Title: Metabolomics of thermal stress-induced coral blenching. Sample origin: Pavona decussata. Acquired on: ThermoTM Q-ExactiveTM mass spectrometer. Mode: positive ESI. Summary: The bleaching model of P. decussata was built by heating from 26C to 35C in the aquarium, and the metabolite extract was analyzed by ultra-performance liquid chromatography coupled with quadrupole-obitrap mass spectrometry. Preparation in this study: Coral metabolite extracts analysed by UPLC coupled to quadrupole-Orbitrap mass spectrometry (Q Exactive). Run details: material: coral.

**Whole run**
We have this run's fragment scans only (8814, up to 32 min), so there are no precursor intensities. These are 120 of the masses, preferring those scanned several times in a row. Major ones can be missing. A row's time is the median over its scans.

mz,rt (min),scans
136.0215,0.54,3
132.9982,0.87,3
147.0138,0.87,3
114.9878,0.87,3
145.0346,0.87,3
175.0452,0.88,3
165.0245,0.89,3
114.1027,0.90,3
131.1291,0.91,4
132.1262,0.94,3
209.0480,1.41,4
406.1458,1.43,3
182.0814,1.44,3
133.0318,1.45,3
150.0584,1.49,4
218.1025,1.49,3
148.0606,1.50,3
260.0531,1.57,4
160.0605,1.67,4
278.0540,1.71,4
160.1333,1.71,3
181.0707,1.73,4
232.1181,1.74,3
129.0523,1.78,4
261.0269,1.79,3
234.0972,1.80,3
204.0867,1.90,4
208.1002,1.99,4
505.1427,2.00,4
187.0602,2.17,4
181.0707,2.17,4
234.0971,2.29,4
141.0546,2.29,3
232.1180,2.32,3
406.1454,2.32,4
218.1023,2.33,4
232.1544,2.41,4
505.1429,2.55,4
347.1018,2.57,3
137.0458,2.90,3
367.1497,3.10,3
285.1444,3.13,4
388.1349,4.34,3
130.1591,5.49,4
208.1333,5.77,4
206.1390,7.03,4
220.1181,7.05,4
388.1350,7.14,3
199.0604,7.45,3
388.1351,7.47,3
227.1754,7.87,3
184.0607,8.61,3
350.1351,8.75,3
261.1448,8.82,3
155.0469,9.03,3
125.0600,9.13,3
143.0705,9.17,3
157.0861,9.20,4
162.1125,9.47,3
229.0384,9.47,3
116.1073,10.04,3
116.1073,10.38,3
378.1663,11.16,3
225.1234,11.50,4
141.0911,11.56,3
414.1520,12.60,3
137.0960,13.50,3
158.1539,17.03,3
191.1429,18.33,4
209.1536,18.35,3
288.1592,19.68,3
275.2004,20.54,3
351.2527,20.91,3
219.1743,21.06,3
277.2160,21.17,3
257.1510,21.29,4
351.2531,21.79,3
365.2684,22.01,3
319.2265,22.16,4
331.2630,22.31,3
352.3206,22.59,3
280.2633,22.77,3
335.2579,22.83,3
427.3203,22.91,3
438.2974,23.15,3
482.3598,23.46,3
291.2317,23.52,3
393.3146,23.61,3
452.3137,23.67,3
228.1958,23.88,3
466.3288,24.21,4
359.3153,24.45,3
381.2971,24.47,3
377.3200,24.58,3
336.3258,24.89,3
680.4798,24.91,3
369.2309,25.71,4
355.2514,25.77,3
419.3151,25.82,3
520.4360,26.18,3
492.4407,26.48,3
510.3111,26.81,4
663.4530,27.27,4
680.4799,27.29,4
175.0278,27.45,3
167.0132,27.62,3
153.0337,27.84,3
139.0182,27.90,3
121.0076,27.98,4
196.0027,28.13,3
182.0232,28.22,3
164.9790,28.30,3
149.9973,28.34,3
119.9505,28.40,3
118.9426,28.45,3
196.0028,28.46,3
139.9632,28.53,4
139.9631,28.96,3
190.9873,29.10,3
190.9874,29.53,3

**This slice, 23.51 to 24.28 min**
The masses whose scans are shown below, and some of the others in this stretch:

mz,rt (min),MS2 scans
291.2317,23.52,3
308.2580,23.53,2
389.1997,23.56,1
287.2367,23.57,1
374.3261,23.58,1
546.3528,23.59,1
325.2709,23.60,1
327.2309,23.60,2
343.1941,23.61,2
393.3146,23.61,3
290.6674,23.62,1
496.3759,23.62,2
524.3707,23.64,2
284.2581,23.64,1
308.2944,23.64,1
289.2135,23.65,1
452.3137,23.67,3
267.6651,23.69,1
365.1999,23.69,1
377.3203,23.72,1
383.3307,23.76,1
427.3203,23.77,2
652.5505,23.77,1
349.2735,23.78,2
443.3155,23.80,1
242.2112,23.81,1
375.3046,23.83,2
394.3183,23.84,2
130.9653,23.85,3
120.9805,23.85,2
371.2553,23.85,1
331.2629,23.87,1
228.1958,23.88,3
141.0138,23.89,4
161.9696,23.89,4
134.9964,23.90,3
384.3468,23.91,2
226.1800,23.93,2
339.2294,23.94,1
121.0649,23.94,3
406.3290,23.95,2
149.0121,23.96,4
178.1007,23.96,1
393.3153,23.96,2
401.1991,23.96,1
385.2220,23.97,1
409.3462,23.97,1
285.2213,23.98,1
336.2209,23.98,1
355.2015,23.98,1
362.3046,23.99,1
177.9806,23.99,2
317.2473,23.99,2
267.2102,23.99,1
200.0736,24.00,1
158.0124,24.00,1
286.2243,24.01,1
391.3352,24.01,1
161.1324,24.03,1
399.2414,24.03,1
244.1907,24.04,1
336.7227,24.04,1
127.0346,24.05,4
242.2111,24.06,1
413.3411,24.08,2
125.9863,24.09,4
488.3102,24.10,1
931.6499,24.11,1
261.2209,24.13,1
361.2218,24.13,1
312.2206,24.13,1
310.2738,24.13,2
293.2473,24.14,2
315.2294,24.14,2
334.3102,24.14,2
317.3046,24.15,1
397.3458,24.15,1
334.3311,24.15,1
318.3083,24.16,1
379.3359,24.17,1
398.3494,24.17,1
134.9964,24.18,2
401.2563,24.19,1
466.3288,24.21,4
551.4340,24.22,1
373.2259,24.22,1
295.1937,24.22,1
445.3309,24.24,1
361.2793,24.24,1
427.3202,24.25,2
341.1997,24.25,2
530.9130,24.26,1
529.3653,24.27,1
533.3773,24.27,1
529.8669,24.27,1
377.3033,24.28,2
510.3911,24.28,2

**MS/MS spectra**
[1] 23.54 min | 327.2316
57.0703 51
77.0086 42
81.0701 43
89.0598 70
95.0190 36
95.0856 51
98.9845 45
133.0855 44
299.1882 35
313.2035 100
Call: Best ion formula, uncertain: C22H31O2+.

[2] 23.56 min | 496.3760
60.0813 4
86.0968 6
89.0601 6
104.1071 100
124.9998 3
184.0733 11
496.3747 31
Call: Likely the lipid LPC O-17:0 (C25H54NO6P, [M+H]+).
Fragment ions: 496.3747: precursor; 184.0733: C5H15NO4P+; 104.1071: C5H14NO+; 86.0968: C5H12N+

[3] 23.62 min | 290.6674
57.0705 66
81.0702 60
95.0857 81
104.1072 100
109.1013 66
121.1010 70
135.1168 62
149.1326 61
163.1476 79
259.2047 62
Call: Low-mass fragments fit 81.0702 C6H9+, 57.0705 C4H9+. No confident formula. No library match.

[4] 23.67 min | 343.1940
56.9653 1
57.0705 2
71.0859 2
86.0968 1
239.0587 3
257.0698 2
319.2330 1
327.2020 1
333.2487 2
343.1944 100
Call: Low-mass fragments fit 86.0968 C5H12N+, 71.0859 C5H11+, 57.0705 C4H9+. No confident formula. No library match.

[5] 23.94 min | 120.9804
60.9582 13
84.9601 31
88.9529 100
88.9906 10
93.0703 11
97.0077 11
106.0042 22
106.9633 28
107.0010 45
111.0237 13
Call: Mass differences fit 2 H2O to 84.9601. No confident formula. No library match.

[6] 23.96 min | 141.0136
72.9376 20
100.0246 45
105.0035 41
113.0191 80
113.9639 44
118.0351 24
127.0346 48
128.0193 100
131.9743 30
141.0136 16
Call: Reads as inorganic or metal-containing ion. A better scan would help confirm this.

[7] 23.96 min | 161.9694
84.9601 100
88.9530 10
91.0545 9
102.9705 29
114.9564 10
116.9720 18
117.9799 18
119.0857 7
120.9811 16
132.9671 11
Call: Reads as inorganic or metal-containing ion.

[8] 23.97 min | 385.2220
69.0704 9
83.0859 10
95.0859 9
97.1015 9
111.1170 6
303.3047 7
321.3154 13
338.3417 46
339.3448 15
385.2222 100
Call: Low-mass fragments fit 111.1170 C8H15+, 97.1015 C7H13+, 95.0859 C7H11+, 83.0859 C6H11+, 69.0704 C5H9+. No confident formula. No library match.

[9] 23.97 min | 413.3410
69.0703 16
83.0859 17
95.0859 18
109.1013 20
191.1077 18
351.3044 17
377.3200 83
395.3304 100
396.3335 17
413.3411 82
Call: Composition C28H45O2+; not identified further. Class: Steroids and steroid derivatives.
Fragment ions: 413.3411: precursor; 395.3304: C28H43O+ (loss of H2O); 377.3200: C28H41+ (loss of 2 H2O); 351.3044: C26H39+ (loss of C2H6O2); 191.1077: C12H15O2+; 109.1013: C8H13+; 95.0859: C7H11+; 83.0859: C6H11+; 69.0703: C5H9+

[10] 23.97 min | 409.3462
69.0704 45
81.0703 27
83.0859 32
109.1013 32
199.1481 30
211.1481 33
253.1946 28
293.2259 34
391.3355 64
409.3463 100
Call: Composition C29H45O+; not identified further.
Fragment ions: 409.3463: precursor; 391.3355: C29H43+ (loss of H2O); 293.2259: C22H29+; 253.1946: C19H25+; 211.1481: C16H19+; 199.1481: C15H19+; 109.1013: C8H13+; 83.0859: C6H11+; 81.0703: C6H9+; 69.0704: C5H9+

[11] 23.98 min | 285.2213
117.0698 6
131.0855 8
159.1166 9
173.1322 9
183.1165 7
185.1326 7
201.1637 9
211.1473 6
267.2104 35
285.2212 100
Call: Composition C20H29O+; not identified further.
Fragment ions: 285.2212: precursor; 267.2104: C20H27+ (loss of H2O); 201.1637: C15H21+ (loss of C5H8O); 185.1326: C14H17+; 183.1165: C14H15+; 173.1322: C13H17+; 159.1166: C12H15+; 131.0855: C10H11+; 117.0698: C9H9+

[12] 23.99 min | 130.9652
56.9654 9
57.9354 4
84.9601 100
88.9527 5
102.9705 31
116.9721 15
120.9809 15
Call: Reads as inorganic or metal-containing ion.

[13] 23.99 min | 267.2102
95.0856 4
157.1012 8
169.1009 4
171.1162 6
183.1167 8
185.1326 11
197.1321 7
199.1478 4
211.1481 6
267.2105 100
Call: Composition C20H27+; not identified further.
Fragment ions: 267.2105: precursor; 211.1481: C16H19+ (loss of C4H8); 199.1478: C15H19+ (loss of C5H8); 197.1321: C15H17+ (loss of C5H10); 185.1326: C14H17+ (loss of C6H10); 183.1167: C14H15+ (loss of C6H12); 171.1162: C13H15+ (loss of C7H12); 169.1009: C13H13+ (loss of C7H14); 157.1012: C12H13+; 95.0856: C7H11+

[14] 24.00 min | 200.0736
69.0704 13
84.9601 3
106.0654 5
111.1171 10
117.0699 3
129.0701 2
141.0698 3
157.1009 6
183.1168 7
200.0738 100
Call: Low-mass fragments fit 106.0654 C7H8N+, 69.0704 C5H9+. No confident formula. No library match.

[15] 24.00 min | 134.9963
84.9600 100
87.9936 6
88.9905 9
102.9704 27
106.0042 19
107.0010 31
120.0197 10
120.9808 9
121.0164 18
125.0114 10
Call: Reads as metal adduct ion.

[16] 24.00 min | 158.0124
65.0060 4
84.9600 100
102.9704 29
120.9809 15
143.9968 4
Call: Reads as calcium adduct ion (CaC4H8NO3+).

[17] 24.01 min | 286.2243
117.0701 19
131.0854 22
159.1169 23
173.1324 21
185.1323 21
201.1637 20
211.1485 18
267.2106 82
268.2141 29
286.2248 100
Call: A weak lead: FA 20:5, C20H30O2, [M+H-H2O]+. The selected precursor is its M+1 isotope peak.

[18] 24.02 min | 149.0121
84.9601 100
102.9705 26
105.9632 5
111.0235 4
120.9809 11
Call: Reads as calcium adduct ion (CaC3H9O4+).

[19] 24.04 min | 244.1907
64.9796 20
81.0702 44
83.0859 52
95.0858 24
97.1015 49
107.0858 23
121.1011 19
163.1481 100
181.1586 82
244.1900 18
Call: Level 3: related to the [M+H]+ ion of Brassylic acid, O=C(O)CCCCCCCCCCCC(=O)O, with +HN -O (-0.9840 Da). Likely C13H25NO3, observed as [M+H]+. Probably O replaced by NH (such as acid to amide); the site is not known. The scaffold is a hypothesis.
Fragment ions: 244.1900: precursor; 181.1586: C12H21O+ (loss of CH5NO2); 163.1481: C12H19+; 121.1011: C9H13+; 107.0858: C8H11+; 97.1015: C7H13+; 95.0858: C7H11+; 83.0859: C6H11+; 81.0702: C6H9+

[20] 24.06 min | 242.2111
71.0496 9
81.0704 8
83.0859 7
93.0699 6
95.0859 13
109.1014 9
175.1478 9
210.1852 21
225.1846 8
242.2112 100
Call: Composition C14H28NO2+; not identified further.
Fragment ions: 242.2112: precursor; 225.1846: C14H25O2+ (loss of NH3); 210.1852: C13H24NO+ (loss of CH4O); 175.1478: C13H19+; 109.1014: C8H13+; 95.0859: C7H11+; 93.0699: C7H9+; 83.0859: C6H11+; 81.0704: C6H9+; 71.0496: C4H7O+

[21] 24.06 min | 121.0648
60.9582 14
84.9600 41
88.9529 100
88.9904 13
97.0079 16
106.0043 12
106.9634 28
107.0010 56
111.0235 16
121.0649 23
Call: Best ion formula, uncertain: C8H9O+. May be an in-source fragment. Much of the strong signal is not assigned to this ion.

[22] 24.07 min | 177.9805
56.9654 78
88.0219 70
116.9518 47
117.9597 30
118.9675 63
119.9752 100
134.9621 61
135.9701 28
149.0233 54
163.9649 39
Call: Reads as inorganic or metal-containing ion. A better scan would help confirm this.

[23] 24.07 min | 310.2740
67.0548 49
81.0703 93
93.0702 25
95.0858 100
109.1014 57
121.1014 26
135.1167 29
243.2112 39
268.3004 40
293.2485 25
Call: Composition C19H36NO2+; not identified further.
Fragment ions: 293.2485: C19H33O2+ (loss of NH3); 243.2112: C18H27+; 135.1167: C10H15+; 121.1014: C9H13+; 109.1014: C8H13+; 95.0858: C7H11+; 93.0702: C7H9+; 81.0703: C6H9+; 67.0548: C5H7+

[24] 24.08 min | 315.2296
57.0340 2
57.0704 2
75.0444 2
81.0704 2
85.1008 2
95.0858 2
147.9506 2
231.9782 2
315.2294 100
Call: Best ion formula, uncertain: C19H32NaO2+.
Chance of each structure for C19H32O2 [M+Na]+: Grevillol, CCCCCCCCCCCCCc1cc(O)cc(O)c1: 0.18; not listed: 0.82
Fragment ions: 315.2294: precursor; 95.0858: C7H11+; 85.1008: C6H13+; 81.0704: C6H9+; 75.0444: C3H7O2+; 57.0704: C4H9+; 57.0340: C3H5O+

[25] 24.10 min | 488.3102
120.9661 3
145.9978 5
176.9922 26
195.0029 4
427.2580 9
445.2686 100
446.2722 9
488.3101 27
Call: Likely the lipid LPE O-18:1 (C23H48NO6P, [M+Na]+).
Fragment ions: 488.3101: precursor; 445.2686: C21H43NaO6P+ (loss of C2H5N); 427.2580: C21H41NaO5P+ (loss of C2H7NO); 195.0029: C3H9NaO6P+; 176.9922: C3H7NaO5P+; 145.9978: C2H6NNaO3P+

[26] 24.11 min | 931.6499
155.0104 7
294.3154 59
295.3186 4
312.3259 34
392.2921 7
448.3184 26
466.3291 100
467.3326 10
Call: Comes out with scan 25, and together they fit one molecule, C23H48NO6P, as [M+Na]+ there and [2M+H]+ here. The ion is then C46H97N2O12P2+.
Fragment ions: 466.3291: C23H49NO6P+; 448.3184: C23H47NO5P+; 392.2921: C20H43NO4P+; 312.3259: C20H42NO+; 294.3154: C20H40N+; 155.0104: C3H8O5P+

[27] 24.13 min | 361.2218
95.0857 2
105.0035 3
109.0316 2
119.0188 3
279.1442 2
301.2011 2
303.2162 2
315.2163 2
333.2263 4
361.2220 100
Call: Mass differences fit CH2O2 to 315.2163, C2H4O2 to 301.2011. Low-mass fragments fit 95.0857 C7H11+. No confident formula. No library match.

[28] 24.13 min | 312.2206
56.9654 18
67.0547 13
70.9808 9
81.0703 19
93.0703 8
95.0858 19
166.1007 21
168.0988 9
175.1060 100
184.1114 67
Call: Low-mass fragments fit 95.0858 C7H11+, 93.0703 C7H9+, 81.0703 C6H9+, 67.0547 C5H7+. No confident formula. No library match.

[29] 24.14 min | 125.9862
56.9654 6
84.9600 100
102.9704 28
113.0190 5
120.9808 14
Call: Reads as calcium adduct ion (CaC3H4NO2+).

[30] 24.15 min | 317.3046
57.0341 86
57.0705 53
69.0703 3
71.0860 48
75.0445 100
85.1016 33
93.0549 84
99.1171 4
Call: C19H40O3, [M+H]+: MG O-16:0 or an isomer (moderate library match). Class: ether monoacylglycerol.
Fragment ions: 93.0549: C3H9O3+; 85.1016: C6H13+; 75.0445: C3H7O2+; 71.0860: C5H11+; 69.0703: C5H9+; 57.0705: C4H9+; 57.0341: C3H5O+

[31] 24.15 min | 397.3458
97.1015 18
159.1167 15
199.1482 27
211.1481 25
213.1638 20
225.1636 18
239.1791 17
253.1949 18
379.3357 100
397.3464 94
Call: Composition C28H45O+; not identified further. Class: Steroids and steroid derivatives.
Fragment ions: 397.3464: precursor; 379.3357: C28H43+ (loss of H2O); 253.1949: C19H25+; 239.1791: C18H23+; 225.1636: C17H21+; 213.1638: C16H21+; 211.1481: C16H19+; 199.1482: C15H19+; 159.1167: C12H15+; 97.1015: C7H13+

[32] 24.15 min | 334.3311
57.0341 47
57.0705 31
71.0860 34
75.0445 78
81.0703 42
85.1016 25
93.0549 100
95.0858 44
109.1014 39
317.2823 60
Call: Elutes with scan 30, and together they fit one molecule, C19H40O3, as [M+H]+ there and [M+NH4]+ here. A weak lead: MG O-16:0, C19H40O3, [M+NH4]+.
Fragment ions: 109.1014: C8H13+; 95.0858: C7H11+; 93.0549: C3H9O3+; 85.1016: C6H13+; 81.0703: C6H9+; 75.0445: C3H7O2+; 71.0860: C5H11+; 57.0705: C4H9+; 57.0341: C3H5O+

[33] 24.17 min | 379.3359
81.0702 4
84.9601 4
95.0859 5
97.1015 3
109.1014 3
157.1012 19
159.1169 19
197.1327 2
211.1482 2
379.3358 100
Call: Composition C28H43+; not identified further.
Chance of each structure: Cc1c2c(cc3c1CCC1(C)C3CCC1C(C)CCC(C)C(C)C)CC(O)CC2 as [M+H-H2O]+: 0.11; CC(C)C(C)CCC(C)C1CCC2C3=C(CCC21C)C1(C)CCC(O)CC1=CC3O as [M+H-2H2O]+ (in silico): 0.05; not listed: 0.84
Fragment ions: 379.3358: precursor; 211.1482: C16H19+; 197.1327: C15H17+; 159.1169: C12H15+; 157.1012: C12H13+; 109.1014: C8H13+; 97.1015: C7H13+; 95.0859: C7H11+; 81.0702: C6H9+

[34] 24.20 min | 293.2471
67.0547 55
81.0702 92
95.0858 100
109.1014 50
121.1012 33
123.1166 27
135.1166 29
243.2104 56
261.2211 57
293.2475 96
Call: Composition C19H33O2+; not identified further.
Fragment ions: 293.2475: precursor; 261.2211: C18H29O+ (loss of CH4O); 243.2104: C18H27+; 135.1166: C10H15+; 123.1166: C9H15+; 121.1012: C9H13+; 109.1014: C8H13+; 95.0858: C7H11+; 81.0702: C6H9+; 67.0547: C5H7+

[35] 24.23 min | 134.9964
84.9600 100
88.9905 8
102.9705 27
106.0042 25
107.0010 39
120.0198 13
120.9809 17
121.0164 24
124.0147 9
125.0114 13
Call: Reads as metal adduct ion.

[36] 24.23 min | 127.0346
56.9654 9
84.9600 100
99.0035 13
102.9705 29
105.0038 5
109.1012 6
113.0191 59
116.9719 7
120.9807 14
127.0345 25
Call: Mass differences fit C2H4 to 99.0035. No confident formula. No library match.

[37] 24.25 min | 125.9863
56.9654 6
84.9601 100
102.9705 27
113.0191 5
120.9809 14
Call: Reads as calcium adduct ion (CaC3H4NO2+).

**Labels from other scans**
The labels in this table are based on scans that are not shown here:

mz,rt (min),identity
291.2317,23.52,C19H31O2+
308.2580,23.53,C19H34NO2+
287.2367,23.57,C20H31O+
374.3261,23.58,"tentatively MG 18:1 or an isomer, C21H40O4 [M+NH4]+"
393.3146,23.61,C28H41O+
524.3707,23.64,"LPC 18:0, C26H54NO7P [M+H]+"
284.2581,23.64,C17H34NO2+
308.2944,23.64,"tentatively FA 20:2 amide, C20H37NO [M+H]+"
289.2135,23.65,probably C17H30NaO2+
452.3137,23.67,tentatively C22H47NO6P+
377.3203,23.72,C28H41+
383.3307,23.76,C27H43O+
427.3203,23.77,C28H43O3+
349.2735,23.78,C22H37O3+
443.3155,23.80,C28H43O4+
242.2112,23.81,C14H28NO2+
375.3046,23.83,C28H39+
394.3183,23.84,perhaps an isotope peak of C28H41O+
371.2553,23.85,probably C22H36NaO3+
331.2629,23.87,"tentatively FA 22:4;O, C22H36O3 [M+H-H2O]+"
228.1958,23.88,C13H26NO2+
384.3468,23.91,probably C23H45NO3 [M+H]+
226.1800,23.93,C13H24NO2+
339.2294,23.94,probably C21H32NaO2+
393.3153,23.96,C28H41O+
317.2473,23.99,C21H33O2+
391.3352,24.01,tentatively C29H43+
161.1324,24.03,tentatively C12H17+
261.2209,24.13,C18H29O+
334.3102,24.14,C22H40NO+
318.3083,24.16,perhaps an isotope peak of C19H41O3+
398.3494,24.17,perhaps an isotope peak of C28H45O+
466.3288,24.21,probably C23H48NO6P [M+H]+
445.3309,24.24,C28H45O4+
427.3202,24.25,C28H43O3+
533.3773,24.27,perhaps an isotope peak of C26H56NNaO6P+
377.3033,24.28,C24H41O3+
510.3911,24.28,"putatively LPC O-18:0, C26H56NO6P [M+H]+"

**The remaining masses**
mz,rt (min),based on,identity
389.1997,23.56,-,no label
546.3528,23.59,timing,probably [M+Na]+ of the molecule that gives 524.3707 (LPC 18:0)
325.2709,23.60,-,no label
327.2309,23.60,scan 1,tentatively C22H31O2+
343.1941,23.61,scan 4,no label
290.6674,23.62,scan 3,no label
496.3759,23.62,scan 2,"likely LPC O-17:0, C25H54NO6P [M+H]+"
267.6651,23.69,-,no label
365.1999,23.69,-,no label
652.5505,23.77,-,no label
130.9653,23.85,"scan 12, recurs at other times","probably an inorganic or metal-containing ion (perhaps background, or a peak's tail)"
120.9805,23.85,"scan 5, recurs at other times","no label (perhaps background, or a peak's tail)"
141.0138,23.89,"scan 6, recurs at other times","probably an inorganic or metal-containing ion (perhaps background, or a peak's tail)"
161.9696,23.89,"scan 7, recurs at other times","probably an inorganic or metal-containing ion (perhaps background, or a peak's tail)"
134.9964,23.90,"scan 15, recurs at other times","probably a metal adduct ion (perhaps background, or a peak's tail)"
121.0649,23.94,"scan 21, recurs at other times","tentatively C8H9O+ (the spectrum may be mixed) (perhaps background, or a peak's tail)"
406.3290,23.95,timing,probably [M+Na]+ of the molecule that gives 384.3468 (C23H45NO3)
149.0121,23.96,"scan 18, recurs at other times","probably a calcium adduct ion (perhaps background, or a peak's tail)"
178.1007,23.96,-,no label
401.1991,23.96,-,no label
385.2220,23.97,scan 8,no label
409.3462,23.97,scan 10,C29H45O+
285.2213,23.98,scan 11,C20H29O+
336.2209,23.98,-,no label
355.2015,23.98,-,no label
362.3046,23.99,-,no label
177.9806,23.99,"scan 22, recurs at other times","probably an inorganic or metal-containing ion (perhaps background, or a peak's tail)"
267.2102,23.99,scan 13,C20H27+
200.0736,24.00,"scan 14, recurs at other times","no label (perhaps background, or a peak's tail)"
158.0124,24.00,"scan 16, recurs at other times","probably a calcium adduct ion (perhaps background, or a peak's tail)"
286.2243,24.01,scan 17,perhaps an isotope peak of C20H29O+
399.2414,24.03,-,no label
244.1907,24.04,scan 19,probably C13H25NO3 [M+H]+
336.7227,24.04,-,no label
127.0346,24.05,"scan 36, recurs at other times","no label (perhaps background, or a peak's tail)"
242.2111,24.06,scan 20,C14H28NO2+
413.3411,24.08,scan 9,C28H45O2+
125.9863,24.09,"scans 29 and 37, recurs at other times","probably a calcium adduct ion (perhaps background, or a peak's tail)"
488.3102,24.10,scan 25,"likely LPE O-18:1, C23H48NO6P [M+Na]+"
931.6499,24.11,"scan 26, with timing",probably [2M+H]+ of the molecule that gives 488.3102 (likely LPE O-18:1)
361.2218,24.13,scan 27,no label
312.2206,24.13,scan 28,no label
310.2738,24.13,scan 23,C19H36NO2+
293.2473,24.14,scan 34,C19H33O2+
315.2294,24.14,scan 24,tentatively C19H32NaO2+
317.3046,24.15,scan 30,"tentatively MG O-16:0 or an isomer, C19H40O3 [M+H]+"
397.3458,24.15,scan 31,C28H45O+
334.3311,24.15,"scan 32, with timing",probably [M+NH4]+ of the molecule that gives 317.3046 (tentatively MG O-16:0 or an isomer)
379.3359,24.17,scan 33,C28H43+
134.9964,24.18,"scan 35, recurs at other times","probably a metal adduct ion (perhaps background, or a peak's tail)"
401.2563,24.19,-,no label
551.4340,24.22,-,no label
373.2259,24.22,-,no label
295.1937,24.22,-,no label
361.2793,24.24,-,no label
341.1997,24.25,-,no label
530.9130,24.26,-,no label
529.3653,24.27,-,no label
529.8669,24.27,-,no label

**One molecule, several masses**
- At 23.64 min, 2 masses probably come from one molecule, LPC 18:0 (C26H54NO7P): 524.3707 [M+H]+ and 546.3528 [M+Na]+.
- At 23.91 min, 2 masses probably come from one molecule, C23H45NO3: 384.3468 [M+H]+ and 406.3290 [M+Na]+.
- At 24.10 min, 2 masses probably come from one molecule, likely LPE O-18:1 (C23H48NO6P): 488.3102 [M+Na]+ and 931.6499 [2M+H]+.
- At 24.15 min, 2 masses probably come from one molecule, tentatively MG O-16:0 or an isomer (C19H40O3): 317.3046 [M+H]+ and 334.3311 [M+NH4]+.